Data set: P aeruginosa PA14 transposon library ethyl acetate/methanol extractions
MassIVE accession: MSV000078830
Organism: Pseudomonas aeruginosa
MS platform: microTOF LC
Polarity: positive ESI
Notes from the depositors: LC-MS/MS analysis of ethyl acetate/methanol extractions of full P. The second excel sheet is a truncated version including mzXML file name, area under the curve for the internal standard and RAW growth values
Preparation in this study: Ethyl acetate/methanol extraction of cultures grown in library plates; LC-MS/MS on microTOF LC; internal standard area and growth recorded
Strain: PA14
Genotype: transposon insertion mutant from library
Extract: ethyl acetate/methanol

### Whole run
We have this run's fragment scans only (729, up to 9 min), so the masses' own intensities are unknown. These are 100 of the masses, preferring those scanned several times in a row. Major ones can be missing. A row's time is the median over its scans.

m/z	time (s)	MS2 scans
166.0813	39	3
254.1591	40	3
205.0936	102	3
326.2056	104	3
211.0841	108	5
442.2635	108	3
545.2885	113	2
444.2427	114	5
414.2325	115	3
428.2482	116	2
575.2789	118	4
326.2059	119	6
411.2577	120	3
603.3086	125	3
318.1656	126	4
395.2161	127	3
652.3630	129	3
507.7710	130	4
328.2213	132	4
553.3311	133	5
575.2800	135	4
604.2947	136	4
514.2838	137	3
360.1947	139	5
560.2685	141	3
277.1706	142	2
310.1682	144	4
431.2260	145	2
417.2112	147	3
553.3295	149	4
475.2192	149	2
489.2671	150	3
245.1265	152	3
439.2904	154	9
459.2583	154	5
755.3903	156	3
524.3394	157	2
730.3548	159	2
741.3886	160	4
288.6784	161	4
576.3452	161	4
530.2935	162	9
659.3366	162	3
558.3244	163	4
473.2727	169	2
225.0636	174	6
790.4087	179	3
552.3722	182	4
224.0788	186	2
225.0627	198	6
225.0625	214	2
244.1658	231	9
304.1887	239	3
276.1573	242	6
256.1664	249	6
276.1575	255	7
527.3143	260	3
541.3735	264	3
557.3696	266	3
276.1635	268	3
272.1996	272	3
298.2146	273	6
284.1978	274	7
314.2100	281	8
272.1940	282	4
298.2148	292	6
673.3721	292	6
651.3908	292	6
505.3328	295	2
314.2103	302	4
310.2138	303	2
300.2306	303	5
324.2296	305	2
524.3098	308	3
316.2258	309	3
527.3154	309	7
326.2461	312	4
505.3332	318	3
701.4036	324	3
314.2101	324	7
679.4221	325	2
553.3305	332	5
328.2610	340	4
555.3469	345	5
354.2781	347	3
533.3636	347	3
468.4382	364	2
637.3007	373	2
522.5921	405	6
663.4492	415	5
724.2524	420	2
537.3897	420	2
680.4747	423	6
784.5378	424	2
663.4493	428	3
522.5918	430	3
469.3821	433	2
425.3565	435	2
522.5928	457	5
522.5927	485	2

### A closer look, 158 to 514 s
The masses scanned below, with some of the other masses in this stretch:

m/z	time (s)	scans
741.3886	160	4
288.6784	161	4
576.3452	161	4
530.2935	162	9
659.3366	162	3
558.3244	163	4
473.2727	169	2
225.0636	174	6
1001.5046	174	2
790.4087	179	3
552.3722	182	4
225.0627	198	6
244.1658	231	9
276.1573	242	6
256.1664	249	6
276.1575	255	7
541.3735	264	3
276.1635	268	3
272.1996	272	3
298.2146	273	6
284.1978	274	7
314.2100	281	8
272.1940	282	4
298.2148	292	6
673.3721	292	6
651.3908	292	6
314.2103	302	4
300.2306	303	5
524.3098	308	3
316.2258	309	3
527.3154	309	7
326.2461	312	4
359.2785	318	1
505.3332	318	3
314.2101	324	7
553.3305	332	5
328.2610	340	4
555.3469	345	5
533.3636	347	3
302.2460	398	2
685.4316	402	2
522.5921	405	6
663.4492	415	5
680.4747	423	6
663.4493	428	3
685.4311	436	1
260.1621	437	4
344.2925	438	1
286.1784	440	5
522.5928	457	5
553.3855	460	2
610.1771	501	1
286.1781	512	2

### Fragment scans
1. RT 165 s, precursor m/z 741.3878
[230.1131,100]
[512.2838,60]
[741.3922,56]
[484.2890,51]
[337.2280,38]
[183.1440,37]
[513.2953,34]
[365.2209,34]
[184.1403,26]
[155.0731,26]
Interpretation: Tentative composition C36H53N8O9+. A better scan would help confirm this. Confidence 0.73.
Candidates for C36H52N8O9 [M+H]+, with the chance of each: CCC(C)C(NC(=O)C1CCCN1C(=O)CNC(=O)C1CCCN1C(=O)C(N)Cc1ccccc1)C(=O)N1CCCC1C(=O)NC(CC(N)=O)C(=O)O: 0.39; other: 0.61

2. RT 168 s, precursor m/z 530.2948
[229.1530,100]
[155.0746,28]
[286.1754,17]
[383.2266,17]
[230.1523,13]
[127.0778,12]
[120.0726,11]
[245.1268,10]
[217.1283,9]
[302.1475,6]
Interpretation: C27H40N5O6+; most likely C27H39N5O6 as [M+H]+. No structure assigned. A better scan would help confirm this. Confidence 0.74.
Annotated peaks: 229.1530 C11H21N2O3+; 217.1283 C8H17N4O3+
Candidates for C27H39N5O6 [M+H]+, with the chance of each: CCC(C)C(NC(=O)C1CCCN1C(=O)CNC(=O)C1CCCN1C(=O)C(N)Cc1ccccc1)C(=O)O: 0.26; CC(C)CC(NC(=O)C1CCCN1C(=O)CNC(=O)C1CCCN1C(=O)C(N)Cc1ccccc1)C(=O)O (in silico): 0.06; CCC(C)C(NC(=O)C1CCCN1C(=O)C(Cc1ccccc1)NC(=O)C1CCCN1C(=O)CN)C(=O)O: 0.03; other: 0.65

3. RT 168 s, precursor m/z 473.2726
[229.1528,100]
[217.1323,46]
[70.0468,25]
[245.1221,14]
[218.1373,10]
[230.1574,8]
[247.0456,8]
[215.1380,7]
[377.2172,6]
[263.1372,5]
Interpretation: C25H37N4O5+; most likely C25H36N4O5 as [M+H]+. No structure assigned. A better scan would help confirm this. Confidence 0.72.
Annotated peaks: 377.2172 C19H29N4O4+ (C6H8O lost); 247.0456 C10H7N4O4+; 245.1221 C9H17N4O4+; 229.1528 C11H21N2O3+; 217.1323 C13H17N2O+; 215.1380 C10H19N2O3+
Candidates for C25H36N4O5 [M+H]+, with the chance of each: CCC(C)C(NC(=O)C1CCCN1C(=O)C(Cc1ccccc1)NC(=O)C1CCCN1)C(=O)O (in silico): 0.14; other: 0.86

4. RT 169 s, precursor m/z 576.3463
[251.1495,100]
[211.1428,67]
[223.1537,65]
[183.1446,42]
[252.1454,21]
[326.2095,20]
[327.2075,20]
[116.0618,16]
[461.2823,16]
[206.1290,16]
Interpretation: C28H46N7O6+; most likely C28H45N7O6 as [M+H]+. No structure assigned. Confidence 0.81. Likely class: Polypeptides. A better scan would help confirm this.
Annotated peaks: 461.2823 C23H37N6O4+; 211.1428 C11H19N2O2+; 206.1290 C11H16N3O+

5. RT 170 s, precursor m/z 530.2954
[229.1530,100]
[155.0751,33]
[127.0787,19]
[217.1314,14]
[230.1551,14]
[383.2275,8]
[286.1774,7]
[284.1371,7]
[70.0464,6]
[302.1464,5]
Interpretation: [M+H]+ of C27H39N5O6; a weak lead is CCC(C)C(NC(=O)C1CCCN1C(=O)C(Cc1ccccc1)NC(=O)C1CCCN1C(=O)CN)C(=O)O or something close to it. Confidence 0.52. Likely class: Polypeptides.
Annotated peaks: 229.1530 C11H21N2O3+
Candidates for C27H39N5O6 [M+H]+, with the chance of each: CCC(C)C(NC(=O)C1CCCN1C(=O)C(Cc1ccccc1)NC(=O)C1CCCN1C(=O)CN)C(=O)O: 0.23; CC(C)CC(NC(=O)C1CCCN1C(=O)C(Cc1ccccc1)NC(=O)C1CCCN1C(=O)CN)C(=O)O: 0.17; CCC(C)C(NC(=O)C1CCCN1C(=O)C(Cc1ccccc1)NC(=O)CNC(=O)C1CCCN1)C(=O)O (in silico): 0.03; other: 0.57

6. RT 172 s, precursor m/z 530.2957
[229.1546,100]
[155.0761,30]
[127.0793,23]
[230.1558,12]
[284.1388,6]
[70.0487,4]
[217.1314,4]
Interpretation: C27H40N5O6+; most likely C27H39N5O6 as [M+H]+. No structure assigned. A better scan would help confirm this. Confidence 0.73.
Annotated peaks: 284.1388 C16H18N3O2+; 229.1546 C11H21N2O3+
Candidates for C27H39N5O6 [M+H]+, with the chance of each: CCC(C)C(NC(=O)C1CCCN1C(=O)CNC(=O)C1CCCN1C(=O)C(N)Cc1ccccc1)C(=O)O: 0.26; CC(C)CC(NC(=O)C1CCCN1C(=O)CNC(=O)C1CCCN1C(=O)C(N)Cc1ccccc1)C(=O)O (in silico): 0.06; CCC(C)C(NC(=O)C1CCCN1C(=O)C(Cc1ccccc1)NC(=O)C1CCCN1C(=O)CN)C(=O)O: 0.03; other: 0.65

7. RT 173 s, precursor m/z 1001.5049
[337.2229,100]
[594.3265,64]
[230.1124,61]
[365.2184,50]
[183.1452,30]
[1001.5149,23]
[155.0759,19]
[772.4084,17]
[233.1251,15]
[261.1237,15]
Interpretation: Tentative composition C50H69N10O12+. A better scan would help confirm this. Confidence 0.78.
Candidates for C50H68N10O12 [M+H]+, with the chance of each: CCC(C)C(NC(=O)C1CCCN1C(=O)CNC(=O)C1CCCN1C(=O)C(Cc1ccccc1)NC(=O)C1CCCN1C(=O)C(N)Cc1ccc(O)cc1)C(=O)N1CCCC1C(=O)NC(CC(N)=O)C(=O)O: 0.22; other: 0.78

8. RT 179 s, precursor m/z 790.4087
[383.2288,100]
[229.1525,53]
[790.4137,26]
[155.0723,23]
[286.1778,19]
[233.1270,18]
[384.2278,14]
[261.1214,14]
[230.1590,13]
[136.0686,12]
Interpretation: [M+H]+ of C41H55N7O9; a weak lead is CCC(C)C(NC(=O)C1CCCN1C(=O)CNC(=O)C1CCCN1C(=O)C(Cc1ccccc1)NC(=O)C1CCCN1C(=O)C(N)Cc1ccc(O)cc1)C(=O)O or something close to it. Confidence 0.59.
Annotated peaks: 790.4137 C41H56N7O9+ (precursor); 230.1590 C9H20N5O2+; 229.1525 C11H21N2O3+

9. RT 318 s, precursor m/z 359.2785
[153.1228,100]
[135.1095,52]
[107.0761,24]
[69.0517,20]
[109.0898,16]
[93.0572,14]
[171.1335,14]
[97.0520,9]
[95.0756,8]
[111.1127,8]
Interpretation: Tentative composition C20H39O5+. A better scan would help confirm this. Some main peaks are unassigned, so the spectrum may be mixed.

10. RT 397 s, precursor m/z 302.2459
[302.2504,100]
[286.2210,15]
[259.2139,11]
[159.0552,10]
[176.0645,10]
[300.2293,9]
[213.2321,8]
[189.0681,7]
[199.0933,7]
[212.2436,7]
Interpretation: Tentative composition C20H32NO+. A better scan would help confirm this.

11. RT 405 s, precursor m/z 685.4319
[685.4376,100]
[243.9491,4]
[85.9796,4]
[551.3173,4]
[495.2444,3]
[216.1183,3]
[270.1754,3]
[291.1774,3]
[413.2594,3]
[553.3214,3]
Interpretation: Tentative composition C42H63NaO4P+. This ion alone may not settle the call.

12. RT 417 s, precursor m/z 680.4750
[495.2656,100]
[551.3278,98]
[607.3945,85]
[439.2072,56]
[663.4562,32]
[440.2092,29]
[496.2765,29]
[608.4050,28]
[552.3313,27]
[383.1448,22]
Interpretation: [M+NH4]+ of C42H63O4P, probably Tris(2,4-di-tert-butylphenyl)phosphate, CC(C)(C)c1ccc(OP(=O)(Oc2ccc(C(C)(C)C)cc2C(C)(C)C)Oc2ccc(C(C)(C)C)cc2C(C)(C)C)c(C(C)(C)C)c1. Confidence 0.83. Likely class: Organic phosphoric acids and derivatives.
Annotated peaks: 663.4562 C42H64O4P+ (NH3 lost); 607.3945 C38H56O4P+ (C4H11N lost); 551.3278 C34H48O4P+; 495.2656 C30H40O4P+; 439.2072 C26H32O4P+; 383.1448 C22H24O4P+
Candidates for C42H63O4P [M+NH4]+, with the chance of each: Tris(2,4-di-tert-butylphenyl)phosphate, CC(C)(C)c1ccc(OP(=O)(Oc2ccc(C(C)(C)C)cc2C(C)(C)C)Oc2ccc(C(C)(C)C)cc2C(C)(C)C)c(C(C)(C)C)c1: 0.83; other: 0.17

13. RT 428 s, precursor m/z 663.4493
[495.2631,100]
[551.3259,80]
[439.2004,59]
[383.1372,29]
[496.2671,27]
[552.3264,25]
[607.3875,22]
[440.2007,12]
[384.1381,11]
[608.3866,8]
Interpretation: Elutes with scan 12, and together they fit one molecule, C42H63O4P, as [M+NH4]+ there and [M+H]+ here. [M+H]+ of C42H63O4P, probably Tris(2,4-di-tert-butylphenyl)phosphate, CC(C)(C)c1ccc(OP(=O)(Oc2ccc(C(C)(C)C)cc2C(C)(C)C)Oc2ccc(C(C)(C)C)cc2C(C)(C)C)c(C(C)(C)C)c1. Confidence 0.84. Likely class: Organic phosphoric acids and derivatives.
Annotated peaks: 607.3875 C38H56O4P+ (C4H8 lost); 551.3259 C34H48O4P+; 495.2631 C30H40O4P+; 439.2004 C26H32O4P+; 383.1372 C22H24O4P+
Candidates for C42H63O4P [M+H]+, with the chance of each: Tris(2,4-di-tert-butylphenyl)phosphate, CC(C)(C)c1ccc(OP(=O)(Oc2ccc(C(C)(C)C)cc2C(C)(C)C)Oc2ccc(C(C)(C)C)cc2C(C)(C)C)c(C(C)(C)C)c1: 0.84; other: 0.16

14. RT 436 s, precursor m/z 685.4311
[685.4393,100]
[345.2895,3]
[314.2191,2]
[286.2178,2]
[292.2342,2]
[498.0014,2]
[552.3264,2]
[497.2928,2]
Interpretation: Tentative composition C42H63NaO4P+. This ion alone may not settle the call.

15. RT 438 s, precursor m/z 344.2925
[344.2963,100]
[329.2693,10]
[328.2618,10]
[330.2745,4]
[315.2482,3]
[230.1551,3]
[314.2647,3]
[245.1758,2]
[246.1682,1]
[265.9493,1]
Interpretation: Tentative composition C23H38NO+. A better scan would help confirm this. Confidence 0.67.
Annotated peaks: 344.2963 C23H38NO+ (precursor); 328.2618 C22H34NO+ (CH4 lost); 230.1551 C15H20NO+

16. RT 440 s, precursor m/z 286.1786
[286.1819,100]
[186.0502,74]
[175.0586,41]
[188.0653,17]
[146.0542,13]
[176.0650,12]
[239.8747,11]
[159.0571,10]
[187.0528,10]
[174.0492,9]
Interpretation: Tentative composition C18H24NO2+. A better scan would help confirm this. Some main peaks are unassigned, so the spectrum may be mixed.

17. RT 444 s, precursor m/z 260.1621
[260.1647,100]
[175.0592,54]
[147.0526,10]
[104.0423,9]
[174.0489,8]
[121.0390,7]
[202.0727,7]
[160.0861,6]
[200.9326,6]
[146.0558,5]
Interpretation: Tentative composition C16H22NO2+.

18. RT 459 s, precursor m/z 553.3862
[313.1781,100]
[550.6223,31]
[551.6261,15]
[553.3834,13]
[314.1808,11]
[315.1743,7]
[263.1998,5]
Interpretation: Tentative composition C30H58NaO5S+. Confidence 0.71.
Annotated peaks: 553.3834 C30H58NaO5S+ (precursor); 313.1781 C15H30NaO3S+
Candidates for C30H58O5S [M+Na]+, with the chance of each: Didodecyl 3,3'-sulphinylbispropionate, CCCCCCCCCCCCOC(=O)CC[S+]([O-])CCC(=O)OCCCCCCCCCCCC: 0.37; other: 0.63

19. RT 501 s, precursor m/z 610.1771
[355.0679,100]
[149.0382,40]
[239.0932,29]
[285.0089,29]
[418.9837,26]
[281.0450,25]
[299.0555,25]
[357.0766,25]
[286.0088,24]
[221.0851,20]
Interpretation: Tentative composition C27H32NO15+. Confidence 0.73.
Annotated peaks: 299.0555 C16H11O6+; 285.0089 C7H9O12+; 281.0450 C16H9O5+; 239.0932 C12H15O5+

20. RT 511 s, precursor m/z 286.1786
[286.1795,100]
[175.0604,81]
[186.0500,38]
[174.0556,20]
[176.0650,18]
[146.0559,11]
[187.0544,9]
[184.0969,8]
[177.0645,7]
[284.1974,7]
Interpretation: Tentative composition C18H24NO2+. A better scan would help confirm this. Some main peaks are unassigned, so the spectrum may be mixed.

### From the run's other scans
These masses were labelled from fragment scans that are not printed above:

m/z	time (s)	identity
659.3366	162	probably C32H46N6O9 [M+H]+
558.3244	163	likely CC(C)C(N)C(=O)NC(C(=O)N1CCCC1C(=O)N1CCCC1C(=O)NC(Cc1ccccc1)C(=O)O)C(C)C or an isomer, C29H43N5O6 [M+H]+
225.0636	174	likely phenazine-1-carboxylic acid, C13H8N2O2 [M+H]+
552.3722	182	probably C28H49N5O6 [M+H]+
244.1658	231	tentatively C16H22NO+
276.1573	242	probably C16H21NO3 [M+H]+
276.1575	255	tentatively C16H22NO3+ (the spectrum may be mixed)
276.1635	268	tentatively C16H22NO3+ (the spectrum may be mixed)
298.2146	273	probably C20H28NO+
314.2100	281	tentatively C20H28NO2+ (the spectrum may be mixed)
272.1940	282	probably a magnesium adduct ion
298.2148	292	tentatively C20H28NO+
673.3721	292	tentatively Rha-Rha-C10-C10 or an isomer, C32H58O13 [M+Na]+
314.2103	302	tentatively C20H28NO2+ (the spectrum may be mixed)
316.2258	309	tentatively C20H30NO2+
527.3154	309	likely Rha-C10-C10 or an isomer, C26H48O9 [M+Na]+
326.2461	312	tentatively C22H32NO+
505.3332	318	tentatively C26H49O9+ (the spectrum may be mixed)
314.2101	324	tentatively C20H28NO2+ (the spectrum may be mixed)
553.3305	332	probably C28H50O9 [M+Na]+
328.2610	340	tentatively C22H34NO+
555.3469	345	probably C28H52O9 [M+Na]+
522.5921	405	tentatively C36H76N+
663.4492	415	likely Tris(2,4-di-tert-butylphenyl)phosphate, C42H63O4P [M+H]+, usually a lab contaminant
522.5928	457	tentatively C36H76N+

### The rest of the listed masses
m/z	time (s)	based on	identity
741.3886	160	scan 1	tentatively C36H53N8O9+
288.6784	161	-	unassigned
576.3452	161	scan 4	probably C28H45N7O6 [M+H]+
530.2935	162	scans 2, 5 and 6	tentatively CCC(C)C(NC(=O)C1CCCN1C(=O)C(Cc1ccccc1)NC(=O)C1CCCN1C(=O)CN)C(=O)O or an isomer, C27H39N5O6 [M+H]+
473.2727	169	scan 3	probably C25H36N4O5 [M+H]+
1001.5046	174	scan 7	tentatively C50H69N10O12+
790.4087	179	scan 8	tentatively CCC(C)C(NC(=O)C1CCCN1C(=O)CNC(=O)C1CCCN1C(=O)C(Cc1ccccc1)NC(=O)C1CCCN1C(=O)C(N)Cc1ccc(O)cc1)C(=O)O or an isomer, C41H55N7O9 [M+H]+
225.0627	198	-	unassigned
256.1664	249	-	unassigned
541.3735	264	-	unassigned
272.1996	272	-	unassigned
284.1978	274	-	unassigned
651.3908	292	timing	probably [M+H]+ of the molecule that gives 673.3721 (tentatively Rha-Rha-C10-C10 or an isomer)
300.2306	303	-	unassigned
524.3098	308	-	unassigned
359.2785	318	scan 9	tentatively C20H39O5+ (the spectrum may be mixed)
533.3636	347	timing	probably [M+H]+ of the molecule that gives 555.3469 (C28H52O9)
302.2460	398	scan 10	tentatively C20H32NO+
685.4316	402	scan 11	tentatively C42H63NaO4P+
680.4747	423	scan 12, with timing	probably [M+NH4]+ of the molecule that gives 663.4493 (likely Tris(2,4-di-tert-butylphenyl)phosphate), usually a lab contaminant
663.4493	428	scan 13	likely Tris(2,4-di-tert-butylphenyl)phosphate, C42H63O4P [M+H]+, usually a lab contaminant
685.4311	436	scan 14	tentatively C42H63NaO4P+
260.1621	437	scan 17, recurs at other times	tentatively C16H22NO2+ (perhaps background, or a peak's tail)
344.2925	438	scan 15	tentatively C23H38NO+
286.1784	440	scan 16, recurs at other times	tentatively C18H24NO2+ (the spectrum may be mixed) (perhaps background, or a peak's tail)
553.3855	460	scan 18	tentatively C30H58NaO5S+
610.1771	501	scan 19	tentatively C27H32NO15+
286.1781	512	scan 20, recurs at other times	tentatively C18H24NO2+ (the spectrum may be mixed) (perhaps background, or a peak's tail)

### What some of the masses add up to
- At 292 s, 2 masses probably come from one molecule, tentatively Rha-Rha-C10-C10 or an isomer (C32H58O13): 673.3721 [M+Na]+ and 651.3908 [M+H]+.
- At 345 s, 2 masses probably come from one molecule, C28H52O9: 555.3469 [M+Na]+ and 533.3636 [M+H]+.
- At 428 s, 2 masses probably come from one molecule, likely Tris(2,4-di-tert-butylphenyl)phosphate (C42H63O4P), usually a lab contaminant: 663.4493 [M+H]+ and 680.4747 [M+NH4]+.